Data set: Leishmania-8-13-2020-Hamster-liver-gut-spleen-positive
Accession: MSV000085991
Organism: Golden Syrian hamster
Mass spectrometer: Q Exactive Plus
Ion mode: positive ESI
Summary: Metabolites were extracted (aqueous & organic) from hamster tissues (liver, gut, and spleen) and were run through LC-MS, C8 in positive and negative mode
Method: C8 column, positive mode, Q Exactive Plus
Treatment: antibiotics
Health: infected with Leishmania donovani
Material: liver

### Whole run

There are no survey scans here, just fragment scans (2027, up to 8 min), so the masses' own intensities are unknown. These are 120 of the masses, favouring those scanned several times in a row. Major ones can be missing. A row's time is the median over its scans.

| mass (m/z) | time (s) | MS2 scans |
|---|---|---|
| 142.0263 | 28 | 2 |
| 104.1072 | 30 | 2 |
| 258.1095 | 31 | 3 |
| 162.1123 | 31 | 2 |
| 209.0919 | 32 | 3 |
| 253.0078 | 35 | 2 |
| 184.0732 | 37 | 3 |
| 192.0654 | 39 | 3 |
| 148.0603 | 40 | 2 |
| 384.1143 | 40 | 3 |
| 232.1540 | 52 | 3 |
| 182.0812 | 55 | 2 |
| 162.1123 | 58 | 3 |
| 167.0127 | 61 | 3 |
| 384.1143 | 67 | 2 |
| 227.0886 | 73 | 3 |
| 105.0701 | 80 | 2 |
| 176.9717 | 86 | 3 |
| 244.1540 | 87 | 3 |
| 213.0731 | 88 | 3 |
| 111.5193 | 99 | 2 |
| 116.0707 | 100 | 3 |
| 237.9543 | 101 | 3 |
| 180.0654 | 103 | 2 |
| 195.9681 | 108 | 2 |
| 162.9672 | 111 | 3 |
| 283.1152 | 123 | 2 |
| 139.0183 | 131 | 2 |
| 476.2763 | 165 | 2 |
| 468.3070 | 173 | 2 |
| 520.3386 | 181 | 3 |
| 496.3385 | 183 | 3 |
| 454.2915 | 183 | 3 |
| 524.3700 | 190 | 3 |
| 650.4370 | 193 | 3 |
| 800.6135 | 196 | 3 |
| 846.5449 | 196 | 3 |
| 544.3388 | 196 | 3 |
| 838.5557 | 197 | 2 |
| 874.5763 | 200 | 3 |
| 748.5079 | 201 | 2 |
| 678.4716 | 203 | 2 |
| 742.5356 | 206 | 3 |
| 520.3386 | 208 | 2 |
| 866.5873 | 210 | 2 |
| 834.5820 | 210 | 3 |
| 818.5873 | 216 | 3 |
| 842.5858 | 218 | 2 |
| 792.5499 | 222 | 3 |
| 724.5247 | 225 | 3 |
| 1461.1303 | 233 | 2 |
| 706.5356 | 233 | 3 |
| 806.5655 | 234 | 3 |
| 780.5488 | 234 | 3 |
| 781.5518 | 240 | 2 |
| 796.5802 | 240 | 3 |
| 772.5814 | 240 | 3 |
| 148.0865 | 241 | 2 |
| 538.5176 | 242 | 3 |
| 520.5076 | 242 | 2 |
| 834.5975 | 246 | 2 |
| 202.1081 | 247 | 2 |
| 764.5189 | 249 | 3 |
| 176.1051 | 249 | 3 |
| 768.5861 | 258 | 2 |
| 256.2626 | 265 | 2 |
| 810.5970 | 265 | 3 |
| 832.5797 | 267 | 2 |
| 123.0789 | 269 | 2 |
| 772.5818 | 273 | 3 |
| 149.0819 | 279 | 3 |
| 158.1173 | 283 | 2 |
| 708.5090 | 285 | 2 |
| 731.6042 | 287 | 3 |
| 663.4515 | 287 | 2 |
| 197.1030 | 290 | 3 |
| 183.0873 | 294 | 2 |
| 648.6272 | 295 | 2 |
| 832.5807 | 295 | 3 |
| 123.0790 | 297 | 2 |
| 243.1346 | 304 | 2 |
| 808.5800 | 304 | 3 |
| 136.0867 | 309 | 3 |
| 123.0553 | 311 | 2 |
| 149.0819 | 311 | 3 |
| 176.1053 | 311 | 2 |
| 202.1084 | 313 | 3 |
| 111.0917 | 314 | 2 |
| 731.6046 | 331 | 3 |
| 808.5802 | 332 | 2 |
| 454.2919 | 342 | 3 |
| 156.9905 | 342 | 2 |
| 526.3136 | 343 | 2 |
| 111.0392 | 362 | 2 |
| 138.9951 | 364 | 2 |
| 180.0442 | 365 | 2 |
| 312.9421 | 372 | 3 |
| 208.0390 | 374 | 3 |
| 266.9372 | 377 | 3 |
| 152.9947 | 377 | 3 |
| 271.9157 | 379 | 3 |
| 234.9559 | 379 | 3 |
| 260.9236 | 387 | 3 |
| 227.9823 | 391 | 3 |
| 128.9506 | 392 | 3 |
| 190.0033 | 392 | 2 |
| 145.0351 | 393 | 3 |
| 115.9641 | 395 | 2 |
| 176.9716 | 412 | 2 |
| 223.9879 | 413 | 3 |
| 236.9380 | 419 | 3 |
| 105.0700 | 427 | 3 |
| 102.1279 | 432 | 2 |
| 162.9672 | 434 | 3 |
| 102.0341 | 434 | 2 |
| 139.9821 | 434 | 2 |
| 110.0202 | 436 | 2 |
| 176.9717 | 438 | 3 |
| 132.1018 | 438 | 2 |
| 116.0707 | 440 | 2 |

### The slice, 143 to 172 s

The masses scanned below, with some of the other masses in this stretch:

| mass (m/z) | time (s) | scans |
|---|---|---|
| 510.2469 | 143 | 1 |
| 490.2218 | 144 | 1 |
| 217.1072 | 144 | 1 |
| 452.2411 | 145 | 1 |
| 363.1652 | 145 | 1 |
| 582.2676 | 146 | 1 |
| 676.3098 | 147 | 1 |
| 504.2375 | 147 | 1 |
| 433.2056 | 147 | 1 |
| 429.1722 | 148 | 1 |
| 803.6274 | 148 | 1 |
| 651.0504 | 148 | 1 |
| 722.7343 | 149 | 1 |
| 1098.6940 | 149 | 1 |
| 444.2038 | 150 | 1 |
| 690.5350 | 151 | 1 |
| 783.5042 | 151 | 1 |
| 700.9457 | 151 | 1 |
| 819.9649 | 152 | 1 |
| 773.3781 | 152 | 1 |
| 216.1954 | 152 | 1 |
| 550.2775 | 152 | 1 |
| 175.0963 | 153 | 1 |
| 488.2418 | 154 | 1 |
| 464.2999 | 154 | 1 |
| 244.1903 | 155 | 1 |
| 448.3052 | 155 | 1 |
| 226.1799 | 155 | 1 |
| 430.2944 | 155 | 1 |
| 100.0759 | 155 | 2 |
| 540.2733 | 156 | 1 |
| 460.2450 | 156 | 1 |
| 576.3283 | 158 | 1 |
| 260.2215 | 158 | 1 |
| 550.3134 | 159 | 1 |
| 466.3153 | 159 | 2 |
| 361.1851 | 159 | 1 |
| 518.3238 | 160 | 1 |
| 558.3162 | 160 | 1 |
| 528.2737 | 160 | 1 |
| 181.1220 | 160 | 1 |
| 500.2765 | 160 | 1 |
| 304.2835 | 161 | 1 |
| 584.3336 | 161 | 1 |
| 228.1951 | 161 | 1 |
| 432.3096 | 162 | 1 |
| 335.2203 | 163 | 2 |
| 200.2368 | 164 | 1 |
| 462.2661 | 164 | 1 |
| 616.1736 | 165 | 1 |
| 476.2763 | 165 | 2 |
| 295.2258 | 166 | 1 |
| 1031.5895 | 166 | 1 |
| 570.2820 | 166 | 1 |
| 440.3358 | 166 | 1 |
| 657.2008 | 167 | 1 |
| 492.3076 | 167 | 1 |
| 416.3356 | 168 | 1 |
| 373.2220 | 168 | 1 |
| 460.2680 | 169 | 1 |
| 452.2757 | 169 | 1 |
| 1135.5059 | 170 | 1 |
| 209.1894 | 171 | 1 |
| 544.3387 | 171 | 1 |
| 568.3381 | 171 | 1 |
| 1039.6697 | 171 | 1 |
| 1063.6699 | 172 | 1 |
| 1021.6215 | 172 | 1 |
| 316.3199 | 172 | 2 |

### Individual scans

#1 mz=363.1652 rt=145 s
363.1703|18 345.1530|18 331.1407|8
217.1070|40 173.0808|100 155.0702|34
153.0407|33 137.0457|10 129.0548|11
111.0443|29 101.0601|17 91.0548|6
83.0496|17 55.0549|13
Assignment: [M+H]+ of C16H26O9; best candidate, uncertain: O=C(O)CCCCC(=O)OCCOCCOC(=O)CCCCC(=O)O.
Peaks: 55.0549 C4H7+; 83.0496 C5H7O+; 91.0548 C7H7+; 101.0601 C5H9O2+; 111.0443 C6H7O2+; 129.0548 C6H9O3+; 137.0457 C4H9O5+; 153.0407 C4H9O6+; 155.0702 C8H11O3+; 173.0808 C8H13O4+; 217.1070 C10H17O5+; 331.1407 C15H23O8+ (CH4O lost)
Structure candidates for C16H26O9 [M+H]+, most likely first: O=C(O)CCCCC(=O)OCCOCCOC(=O)CCCCC(=O)O 0.51; not listed 0.49

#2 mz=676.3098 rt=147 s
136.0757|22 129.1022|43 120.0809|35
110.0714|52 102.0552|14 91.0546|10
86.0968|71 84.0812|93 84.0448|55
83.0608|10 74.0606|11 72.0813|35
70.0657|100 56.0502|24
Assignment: Small ions: 120.0809 C8H10N+, 110.0714 C5H8N3+, 102.0552 C4H8NO2+, 91.0546 C7H7+, 86.0968 C5H12N+, 84.0812 C5H10N+, 84.0448 C4H6NO+, 83.0608 C4H7N2+, 74.0606 C3H8NO+, 72.0813 C4H10N+, 70.0657 C4H8N+, 56.0502 C3H6N+. Possible markers: 120.0809 (phenylalanine immonium), 110.0714 (histidine immonium), 86.0968 (leucine or isoleucine immonium). No formula scored well. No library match.

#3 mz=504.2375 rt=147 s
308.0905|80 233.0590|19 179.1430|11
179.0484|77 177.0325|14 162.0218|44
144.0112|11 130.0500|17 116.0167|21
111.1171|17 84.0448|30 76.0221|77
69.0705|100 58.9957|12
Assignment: C22H38N3O8S+; most likely C22H37N3O8S as [M+H]+. No structure assigned.
Peaks: 58.9957 C2H3S+; 69.0705 C5H9+; 76.0221 C2H6NS+; 84.0448 C4H6NO+; 111.1171 C8H15+; 116.0167 C4H6NOS+; 130.0500 C5H8NO3+; 144.0112 C5H6NO2S+; 179.0484 C5H11N2O3S+; 179.1430 C12H19O+; 308.0905 C10H18N3O6S+

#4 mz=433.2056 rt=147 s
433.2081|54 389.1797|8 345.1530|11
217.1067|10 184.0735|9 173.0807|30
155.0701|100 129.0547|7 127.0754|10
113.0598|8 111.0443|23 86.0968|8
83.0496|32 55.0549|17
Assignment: Tentative composition C20H33O10+. Class: Carboxylic acids and derivatives.
Peaks: 55.0549 C4H7+; 83.0496 C5H7O+; 111.0443 C6H7O2+; 113.0598 C6H9O2+; 127.0754 C7H11O2+; 129.0547 C6H9O3+; 155.0701 C8H11O3+; 173.0807 C8H13O4+; 217.1067 C10H17O5+; 389.1797 C18H29O9+ (C2H4O lost); 433.2081 C20H33O10+ precursor
Structure candidates, most likely first: 1,4,7,14,17,20-hexaoxacyclohexacosane-8,13,21,26-tetrone, O=C1CCCCC(=O)OCCOCCOC(=O)CCCCC(=O)OCCOCCO1 as [M+H]+ 0.50; Lactone G (AA-DEG), O=C1CCCCC(=O)OCCOCCO1 as [2M+H]+ 0.04; not listed 0.46

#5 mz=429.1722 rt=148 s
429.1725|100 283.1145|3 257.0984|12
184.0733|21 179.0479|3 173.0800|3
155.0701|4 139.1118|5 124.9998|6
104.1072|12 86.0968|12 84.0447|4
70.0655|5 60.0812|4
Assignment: Small ions: 104.1072 C5H14NO+, 86.0968 C5H12N+, 84.0447 C4H6NO+, 70.0655 C4H8N+, 60.0812 C3H10N+. Possible markers: 104.1072 (choline), 84.0447 (glutamate or glutamine fragment), 70.0655 (proline immonium). No formula scored well. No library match.

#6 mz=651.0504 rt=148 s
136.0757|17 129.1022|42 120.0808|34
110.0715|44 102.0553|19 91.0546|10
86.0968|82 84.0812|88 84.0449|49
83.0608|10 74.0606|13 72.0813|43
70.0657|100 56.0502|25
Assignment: Small ions: 120.0808 C8H10N+, 110.0715 C5H8N3+, 102.0553 C4H8NO2+, 91.0546 C7H7+, 86.0968 C5H12N+, 84.0812 C5H10N+, 84.0449 C4H6NO+, 83.0608 C4H7N2+, 74.0606 C3H8NO+, 72.0813 C4H10N+, 70.0657 C4H8N+, 56.0502 C3H6N+. Possible markers: 120.0808 (phenylalanine immonium), 110.0715 (histidine immonium), 84.0812 (lysine or pipecolate immonium). No formula scored well. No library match.

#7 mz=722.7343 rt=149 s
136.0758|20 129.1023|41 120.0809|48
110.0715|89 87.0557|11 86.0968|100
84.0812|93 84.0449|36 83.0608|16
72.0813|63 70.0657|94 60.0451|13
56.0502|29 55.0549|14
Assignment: Small ions: 120.0809 C8H10N+, 110.0715 C5H8N3+, 87.0557 C3H7N2O+, 86.0968 C5H12N+, 84.0812 C5H10N+, 84.0449 C4H6NO+, 83.0608 C4H7N2+, 72.0813 C4H10N+, 70.0657 C4H8N+, 60.0451 C2H6NO+, 56.0502 C3H6N+, 55.0549 C4H7+. Possible markers: 120.0809 (phenylalanine immonium), 110.0715 (histidine immonium), 86.0968 (leucine or isoleucine immonium). Formula candidates: C47H96NO3+, score 0.25. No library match.

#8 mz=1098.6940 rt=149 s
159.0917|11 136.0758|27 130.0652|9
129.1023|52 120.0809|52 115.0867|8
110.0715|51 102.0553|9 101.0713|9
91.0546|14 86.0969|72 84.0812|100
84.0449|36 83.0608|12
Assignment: Small ions: 159.0917 C10H11N2+, 130.0652 C9H8N+, 120.0809 C8H10N+, 115.0867 C5H11N2O+, 110.0715 C5H8N3+, 102.0553 C4H8NO2+, 101.0713 C4H9N2O+, 91.0546 C7H7+, 86.0969 C5H12N+, 84.0812 C5H10N+, 84.0449 C4H6NO+, 83.0608 C4H7N2+. Possible markers: 120.0809 (phenylalanine immonium), 110.0715 (histidine immonium), 86.0969 (leucine or isoleucine immonium). No formula scored well. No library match.

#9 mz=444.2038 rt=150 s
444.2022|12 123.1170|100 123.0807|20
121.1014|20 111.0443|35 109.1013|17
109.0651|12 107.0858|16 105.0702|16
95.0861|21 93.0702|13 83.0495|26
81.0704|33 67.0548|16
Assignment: Formula candidates: C21H34NO7S+, score 0.81. If C21H34NO7S+: peaks explained: 123.1170 C9H15+, 123.0807 C8H11O+, 121.1014 C9H13+, 111.0443 C6H7O2+, 109.1013 C8H13+, 109.0651 C7H9O+, 107.0858 C8H11+, 105.0702 C8H9+, 95.0861 C7H11+, 93.0702 C7H9+, 83.0495 C5H7O+, 81.0704 C6H9+, 67.0548 C5H7+. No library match.

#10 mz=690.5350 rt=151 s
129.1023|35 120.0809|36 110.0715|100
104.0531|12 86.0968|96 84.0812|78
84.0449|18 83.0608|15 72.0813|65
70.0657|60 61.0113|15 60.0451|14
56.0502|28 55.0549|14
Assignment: Small ions: 120.0809 C8H10N+, 110.0715 C5H8N3+, 86.0968 C5H12N+, 84.0812 C5H10N+, 84.0449 C4H6NO+, 83.0608 C4H7N2+, 72.0813 C4H10N+, 70.0657 C4H8N+, 60.0451 C2H6NO+, 56.0502 C3H6N+, 55.0549 C4H7+. Possible markers: 120.0809 (phenylalanine immonium), 110.0715 (histidine immonium), 86.0968 (leucine or isoleucine immonium). No formula scored well. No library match.

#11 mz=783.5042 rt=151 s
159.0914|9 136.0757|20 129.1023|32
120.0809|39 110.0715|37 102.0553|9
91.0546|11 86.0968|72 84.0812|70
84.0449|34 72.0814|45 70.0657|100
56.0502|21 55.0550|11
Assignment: Small ions: 159.0914 C10H11N2+, 120.0809 C8H10N+, 110.0715 C5H8N3+, 102.0553 C4H8NO2+, 91.0546 C7H7+, 86.0968 C5H12N+, 84.0812 C5H10N+, 84.0449 C4H6NO+, 72.0814 C4H10N+, 70.0657 C4H8N+, 56.0502 C3H6N+, 55.0550 C4H7+. Possible markers: 120.0809 (phenylalanine immonium), 110.0715 (histidine immonium), 86.0968 (leucine or isoleucine immonium). No formula scored well. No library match.

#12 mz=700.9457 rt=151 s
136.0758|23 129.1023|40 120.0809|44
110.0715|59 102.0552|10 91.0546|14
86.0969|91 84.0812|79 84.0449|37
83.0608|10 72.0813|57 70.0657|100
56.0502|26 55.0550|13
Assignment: Small ions: 120.0809 C8H10N+, 110.0715 C5H8N3+, 102.0552 C4H8NO2+, 91.0546 C7H7+, 86.0969 C5H12N+, 84.0812 C5H10N+, 84.0449 C4H6NO+, 83.0608 C4H7N2+, 72.0813 C4H10N+, 70.0657 C4H8N+, 56.0502 C3H6N+, 55.0550 C4H7+. Possible markers: 120.0809 (phenylalanine immonium), 110.0715 (histidine immonium), 86.0969 (leucine or isoleucine immonium). No formula scored well. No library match.

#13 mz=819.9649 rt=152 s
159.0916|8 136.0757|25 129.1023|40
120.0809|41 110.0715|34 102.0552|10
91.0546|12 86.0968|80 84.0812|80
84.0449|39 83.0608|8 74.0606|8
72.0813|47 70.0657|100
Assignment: Small ions: 159.0916 C10H11N2+, 120.0809 C8H10N+, 110.0715 C5H8N3+, 102.0552 C4H8NO2+, 91.0546 C7H7+, 86.0968 C5H12N+, 84.0812 C5H10N+, 84.0449 C4H6NO+, 83.0608 C4H7N2+, 74.0606 C3H8NO+, 72.0813 C4H10N+, 70.0657 C4H8N+. Possible markers: 120.0809 (phenylalanine immonium), 110.0715 (histidine immonium), 86.0968 (leucine or isoleucine immonium). No formula scored well. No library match.

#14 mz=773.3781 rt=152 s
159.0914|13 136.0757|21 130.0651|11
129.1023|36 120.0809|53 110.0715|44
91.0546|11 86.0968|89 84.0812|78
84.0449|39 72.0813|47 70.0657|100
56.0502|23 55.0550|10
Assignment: Small ions: 159.0914 C10H11N2+, 130.0651 C9H8N+, 120.0809 C8H10N+, 110.0715 C5H8N3+, 91.0546 C7H7+, 86.0968 C5H12N+, 84.0812 C5H10N+, 84.0449 C4H6NO+, 72.0813 C4H10N+, 70.0657 C4H8N+, 56.0502 C3H6N+, 55.0550 C4H7+. Possible markers: 120.0809 (phenylalanine immonium), 110.0715 (histidine immonium), 86.0968 (leucine or isoleucine immonium). No formula scored well. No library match.

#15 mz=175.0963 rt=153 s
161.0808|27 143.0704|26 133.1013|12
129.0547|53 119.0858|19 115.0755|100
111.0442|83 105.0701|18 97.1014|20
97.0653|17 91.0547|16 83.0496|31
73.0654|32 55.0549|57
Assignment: [M+H]+ of C8H14O4, probably Dimethyl adipate, COC(=O)CCCCC(=O)OC.
Peaks: 55.0549 C4H7+; 73.0654 C4H9O+; 83.0496 C5H7O+ (C3H8O3 lost); 91.0547 C7H7+; 97.0653 C6H9O+ (C2H6O3 lost); 97.1014 C7H13+ (CH2O4 lost); 111.0442 C6H7O2+; 115.0755 C6H11O2+ from *CCCCC(=O)OC; 129.0547 C6H9O3+ (C2H6O lost); 143.0704 C7H11O3+ (CH4O lost); 161.0808 C7H13O4+ (CH2 lost)
Structure candidates for C8H14O4 [M+H]+, most likely first: Dimethyl adipate, COC(=O)CCCCC(=O)OC 0.72; not listed 0.28

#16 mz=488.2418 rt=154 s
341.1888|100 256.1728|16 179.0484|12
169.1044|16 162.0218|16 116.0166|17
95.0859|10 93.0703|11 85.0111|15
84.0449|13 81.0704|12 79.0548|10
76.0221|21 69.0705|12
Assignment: Formula candidates: C22H38N3O7S+, score 0.59. Top candidate: [M+H]+ of C22H37N3O7S. If C22H38N3O7S+: peaks explained: 341.1888 C17H29N2O3S+, 256.1728 C14H26NOS+, 179.0484 C5H11N2O3S+, 169.1044 C10H17S+, 162.0218 C5H8NO3S+, 116.0166 C4H6NOS+, 95.0859 C7H11+, 93.0703 C7H9+, 85.0111 C4H5S+, 84.0449 C4H6NO+, 81.0704 C6H9+, 79.0548 C6H7+, 76.0221 C2H6NS+, 69.0705 C5H9+. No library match.

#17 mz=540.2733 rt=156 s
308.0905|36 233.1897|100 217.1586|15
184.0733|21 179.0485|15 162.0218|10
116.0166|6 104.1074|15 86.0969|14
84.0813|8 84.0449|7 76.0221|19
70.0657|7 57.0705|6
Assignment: Small ions: 104.1074 C5H14NO+, 86.0969 C5H12N+, 84.0813 C5H10N+, 84.0449 C4H6NO+, 70.0657 C4H8N+, 57.0705 C4H9+. No formula scored well. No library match.

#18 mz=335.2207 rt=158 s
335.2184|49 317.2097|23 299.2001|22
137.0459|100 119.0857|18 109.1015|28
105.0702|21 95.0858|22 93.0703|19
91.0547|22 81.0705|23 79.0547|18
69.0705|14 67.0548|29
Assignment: Composition C20H31O4+; not identified further.
Peaks: 67.0548 C5H7+; 69.0705 C5H9+; 79.0547 C6H7+; 81.0705 C6H9+; 91.0547 C7H7+; 93.0703 C7H9+; 95.0858 C7H11+; 105.0702 C8H9+; 109.1015 C8H13+; 119.0857 C9H11+; 299.2001 C20H27O2+ (2 H2O lost)
Structure candidates, most likely first: Prostaglandin E2, CCCCCC(O)C=CC1C(O)CC(=O)C1CC=CCCCC(=O)O as [M+H-H2O]+ 0.10; CCCCC(O)C=CC1=C(CC=CCCCCC(=O)O)C(=O)CC1 as [M+H]+ 0.03; Prostaglandin J2, CCCCCC(O)C=CC1C(=O)C=CC1CC=CCCCC(=O)O as [M+H]+ 0.03; PGE2 1,15-lactone, CCCCCC1C=CC2C(O)CC(=O)C2CC=CCCCC(=O)O1 as [M+H]+ 0.03; not listed 0.81

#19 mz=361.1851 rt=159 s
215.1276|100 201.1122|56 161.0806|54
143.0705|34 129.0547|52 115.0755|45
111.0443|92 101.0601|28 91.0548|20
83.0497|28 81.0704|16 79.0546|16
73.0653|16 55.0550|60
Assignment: Precursor loses C6H10O4 to 215.1276. Small ions: 115.0755 C6H11O2+, 111.0443 C6H7O2+, 101.0601 C5H9O2+, 91.0548 C7H7+, 83.0497 C5H7O+, 81.0704 C6H9+, 79.0546 C6H7+, 73.0653 C4H9O+, 55.0550 C4H7+. Possible markers: 91.0548 (benzyl or tropylium). No formula scored well. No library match.

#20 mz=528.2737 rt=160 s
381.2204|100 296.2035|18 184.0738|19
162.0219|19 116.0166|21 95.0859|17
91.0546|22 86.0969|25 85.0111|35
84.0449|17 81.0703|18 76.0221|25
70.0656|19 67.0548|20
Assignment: Tentative composition C26H43NO8P+. A better scan would help confirm this.
Peaks: 67.0548 C5H7+; 70.0656 C4H8N+; 81.0703 C6H9+; 84.0449 C4H6NO+; 86.0969 C5H12N+; 91.0546 C7H7+; 95.0859 C7H11+; 184.0738 C5H15NO4P+; 381.2204 C21H34O4P+

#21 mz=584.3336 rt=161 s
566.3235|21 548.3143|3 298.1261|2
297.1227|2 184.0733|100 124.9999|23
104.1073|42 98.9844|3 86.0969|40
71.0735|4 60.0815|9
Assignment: Tentatively the lipid LPC 22:6;O (C30H50NO8P, [M+H]+).
Peaks: 60.0815 C3H10N+; 86.0969 C5H12N+; 104.1073 C5H14NO+; 124.9999 C2H6O4P+; 184.0733 C5H15NO4P+; 566.3235 C30H49NO7P+ (H2O lost)

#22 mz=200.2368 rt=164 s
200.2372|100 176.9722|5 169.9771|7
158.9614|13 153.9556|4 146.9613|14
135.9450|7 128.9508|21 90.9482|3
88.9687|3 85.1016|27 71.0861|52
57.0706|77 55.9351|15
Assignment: Composition C13H30N+; not identified further. A better scan would help confirm this.
Peaks: 57.0706 C4H9+; 71.0861 C5H11+; 85.1016 C6H13+; 200.2372 C13H30N+ precursor

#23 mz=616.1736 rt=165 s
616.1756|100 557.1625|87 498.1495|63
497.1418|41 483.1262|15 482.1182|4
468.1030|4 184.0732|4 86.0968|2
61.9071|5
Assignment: Formula candidates: C40H26NO6+, score 0.12; C21H35N3O16P+, score 0.08. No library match.

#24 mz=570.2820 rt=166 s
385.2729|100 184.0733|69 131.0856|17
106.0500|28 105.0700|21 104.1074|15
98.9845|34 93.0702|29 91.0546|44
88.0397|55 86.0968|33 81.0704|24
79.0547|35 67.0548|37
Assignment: Composition C28H45NO9P+; not identified further.
Peaks: 67.0548 C5H7+; 79.0547 C6H7+; 81.0704 C6H9+; 86.0968 C5H12N+; 88.0397 C3H6NO2+; 91.0546 C7H7+; 93.0702 C7H9+; 98.9845 H4O4P+; 104.1074 C5H14NO+; 105.0700 C8H9+; 106.0500 C3H8NO3+; 131.0856 C10H11+; 184.0733 C5H15NO4P+

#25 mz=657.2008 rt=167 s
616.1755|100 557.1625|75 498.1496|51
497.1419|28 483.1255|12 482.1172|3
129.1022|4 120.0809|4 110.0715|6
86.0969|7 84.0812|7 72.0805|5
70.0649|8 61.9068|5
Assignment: Small ions: 110.0715 C5H8N3+, 86.0969 C5H12N+, 84.0812 C5H10N+, 70.0649 C4H8N+. Formula candidates: C42H29N2O6+, score 0.09. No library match.

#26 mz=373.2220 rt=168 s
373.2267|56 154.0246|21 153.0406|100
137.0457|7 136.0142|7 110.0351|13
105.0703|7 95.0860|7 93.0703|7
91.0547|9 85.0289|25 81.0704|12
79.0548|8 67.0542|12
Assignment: Small ions: 110.0351 C4H4N3O+, 105.0703 C8H9+, 95.0860 C7H11+, 93.0703 C7H9+, 91.0547 C7H7+, 85.0289 C4H5O2+, 81.0704 C6H9+, 79.0548 C6H7+, 67.0542 C5H7+. Formula candidates: C20H29N4O3+, score 0.33. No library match.

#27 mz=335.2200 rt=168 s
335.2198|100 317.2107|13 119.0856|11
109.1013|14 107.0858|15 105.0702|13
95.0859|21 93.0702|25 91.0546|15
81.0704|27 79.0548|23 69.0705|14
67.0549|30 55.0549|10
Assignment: Precursor loses H2O to 317.2107. Small ions: 119.0856 C9H11+, 109.1013 C8H13+, 107.0858 C8H11+, 105.0702 C8H9+, 95.0859 C7H11+, 93.0702 C7H9+, 91.0546 C7H7+, 81.0704 C6H9+, 79.0548 C6H7+, 69.0705 C5H9+, 67.0549 C5H7+, 55.0549 C4H7+. Possible markers: 91.0546 (benzyl or tropylium). No formula scored well. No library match.

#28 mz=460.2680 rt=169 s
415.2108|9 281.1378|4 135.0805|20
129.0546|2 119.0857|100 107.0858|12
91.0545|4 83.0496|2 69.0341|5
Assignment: Tentative composition C26H38NO6+. Another ion of the same compound would help confirm this.
Peaks: 69.0341 C4H5O+; 107.0858 C8H11+; 119.0857 C9H11+; 135.0805 C9H11O+; 281.1378 C15H21O5+; 415.2108 C24H31O6+ (C2H7N lost)

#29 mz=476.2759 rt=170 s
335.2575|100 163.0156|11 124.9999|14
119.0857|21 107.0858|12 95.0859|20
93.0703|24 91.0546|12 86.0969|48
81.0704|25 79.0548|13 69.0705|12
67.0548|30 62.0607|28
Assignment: Tentative composition C21H44NNaO7P+. Another ion of the same compound would help confirm this.
Peaks: 62.0607 C2H8NO+; 67.0548 C5H7+; 69.0705 C5H9+; 79.0548 C6H7+; 81.0704 C6H9+; 86.0969 C5H12N+; 91.0546 C7H7+; 93.0703 C7H9+; 95.0859 C7H11+; 107.0858 C8H11+; 119.0857 C9H11+; 335.2575 C19H36NaO3+

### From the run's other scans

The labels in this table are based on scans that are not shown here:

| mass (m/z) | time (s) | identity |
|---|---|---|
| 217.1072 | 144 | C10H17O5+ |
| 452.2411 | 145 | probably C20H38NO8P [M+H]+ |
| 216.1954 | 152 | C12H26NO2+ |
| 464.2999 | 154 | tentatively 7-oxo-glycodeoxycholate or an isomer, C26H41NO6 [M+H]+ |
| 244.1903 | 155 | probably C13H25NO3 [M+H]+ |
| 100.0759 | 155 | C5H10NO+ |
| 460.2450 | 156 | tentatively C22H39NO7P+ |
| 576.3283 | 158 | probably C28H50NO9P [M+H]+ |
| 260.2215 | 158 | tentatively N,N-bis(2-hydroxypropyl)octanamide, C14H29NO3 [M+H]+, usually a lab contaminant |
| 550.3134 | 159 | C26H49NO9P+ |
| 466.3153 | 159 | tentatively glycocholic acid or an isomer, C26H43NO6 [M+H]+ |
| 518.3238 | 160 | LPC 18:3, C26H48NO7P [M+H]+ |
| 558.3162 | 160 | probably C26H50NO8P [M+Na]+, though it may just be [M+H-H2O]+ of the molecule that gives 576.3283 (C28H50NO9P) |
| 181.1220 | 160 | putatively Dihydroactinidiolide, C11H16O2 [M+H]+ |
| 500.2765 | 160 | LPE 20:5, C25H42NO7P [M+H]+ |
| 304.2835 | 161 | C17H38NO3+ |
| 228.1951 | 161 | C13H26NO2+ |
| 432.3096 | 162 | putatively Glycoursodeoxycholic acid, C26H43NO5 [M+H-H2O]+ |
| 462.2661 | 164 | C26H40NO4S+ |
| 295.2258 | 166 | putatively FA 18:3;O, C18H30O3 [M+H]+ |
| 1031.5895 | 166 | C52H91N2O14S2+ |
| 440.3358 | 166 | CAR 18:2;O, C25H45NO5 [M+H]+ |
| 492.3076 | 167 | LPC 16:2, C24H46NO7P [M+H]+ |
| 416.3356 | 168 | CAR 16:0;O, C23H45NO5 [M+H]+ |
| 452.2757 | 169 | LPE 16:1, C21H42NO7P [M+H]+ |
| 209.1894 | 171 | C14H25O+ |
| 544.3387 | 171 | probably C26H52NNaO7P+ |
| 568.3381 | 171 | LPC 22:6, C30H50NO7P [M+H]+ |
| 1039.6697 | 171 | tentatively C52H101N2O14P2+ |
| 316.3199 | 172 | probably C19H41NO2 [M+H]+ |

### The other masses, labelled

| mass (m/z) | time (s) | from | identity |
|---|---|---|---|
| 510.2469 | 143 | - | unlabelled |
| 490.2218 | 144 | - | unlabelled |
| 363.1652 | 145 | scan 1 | tentatively O=C(O)CCCCC(=O)OCCOCCOC(=O)CCCCC(=O)O, C16H26O9 [M+H]+, usually a lab contaminant |
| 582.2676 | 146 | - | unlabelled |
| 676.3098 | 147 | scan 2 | unlabelled |
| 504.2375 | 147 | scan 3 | probably C22H37N3O8S [M+H]+ |
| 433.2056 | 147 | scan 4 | tentatively C20H33O10+ |
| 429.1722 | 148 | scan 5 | unlabelled |
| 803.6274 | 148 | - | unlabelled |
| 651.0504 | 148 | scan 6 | unlabelled |
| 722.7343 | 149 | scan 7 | unlabelled |
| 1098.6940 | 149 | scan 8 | unlabelled |
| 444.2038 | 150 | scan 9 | unlabelled |
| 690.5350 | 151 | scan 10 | unlabelled |
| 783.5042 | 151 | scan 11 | unlabelled |
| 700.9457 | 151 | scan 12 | unlabelled |
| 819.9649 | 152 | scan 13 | unlabelled |
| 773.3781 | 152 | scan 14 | unlabelled |
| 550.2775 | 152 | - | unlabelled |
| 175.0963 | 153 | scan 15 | likely Dimethyl adipate, C8H14O4 [M+H]+, usually a lab contaminant |
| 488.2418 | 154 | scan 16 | unlabelled |
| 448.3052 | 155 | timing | probably [M+H-H2O]+ of the molecule that gives 466.3153 (tentatively glycocholic acid or an isomer) |
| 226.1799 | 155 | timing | probably [M+H-H2O]+ of the molecule that gives 244.1903 (C13H25NO3) |
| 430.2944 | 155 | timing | probably [M+H-2H2O]+ of the molecule that gives 466.3153 (tentatively glycocholic acid or an isomer) |
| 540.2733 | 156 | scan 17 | unlabelled |
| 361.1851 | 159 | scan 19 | unlabelled |
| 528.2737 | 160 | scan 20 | tentatively C26H43NO8P+ |
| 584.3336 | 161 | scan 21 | tentatively LPC 22:6;O, C30H50NO8P [M+H]+ |
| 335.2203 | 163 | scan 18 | C20H31O4+ |
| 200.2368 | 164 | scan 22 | probably C13H30N+ |
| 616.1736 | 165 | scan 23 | unlabelled |
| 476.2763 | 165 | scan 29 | tentatively C21H44NNaO7P+ |
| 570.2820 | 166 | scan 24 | C28H45NO9P+ |
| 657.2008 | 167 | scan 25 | unlabelled |
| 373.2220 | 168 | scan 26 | unlabelled |
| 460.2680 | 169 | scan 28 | tentatively C26H38NO6+ |
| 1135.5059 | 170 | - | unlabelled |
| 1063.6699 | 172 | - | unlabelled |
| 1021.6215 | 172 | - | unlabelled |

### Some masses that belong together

- At 155 s, 2 masses probably come from one molecule, C13H25NO3: 244.1903 [M+H]+ and 226.1799 [M+H-H2O]+.
- At 159 s, 3 masses probably come from one molecule, tentatively glycocholic acid or an isomer (C26H43NO6): 466.3153 [M+H]+, 448.3052 [M+H-H2O]+ and 430.2944 [M+H-2H2O]+.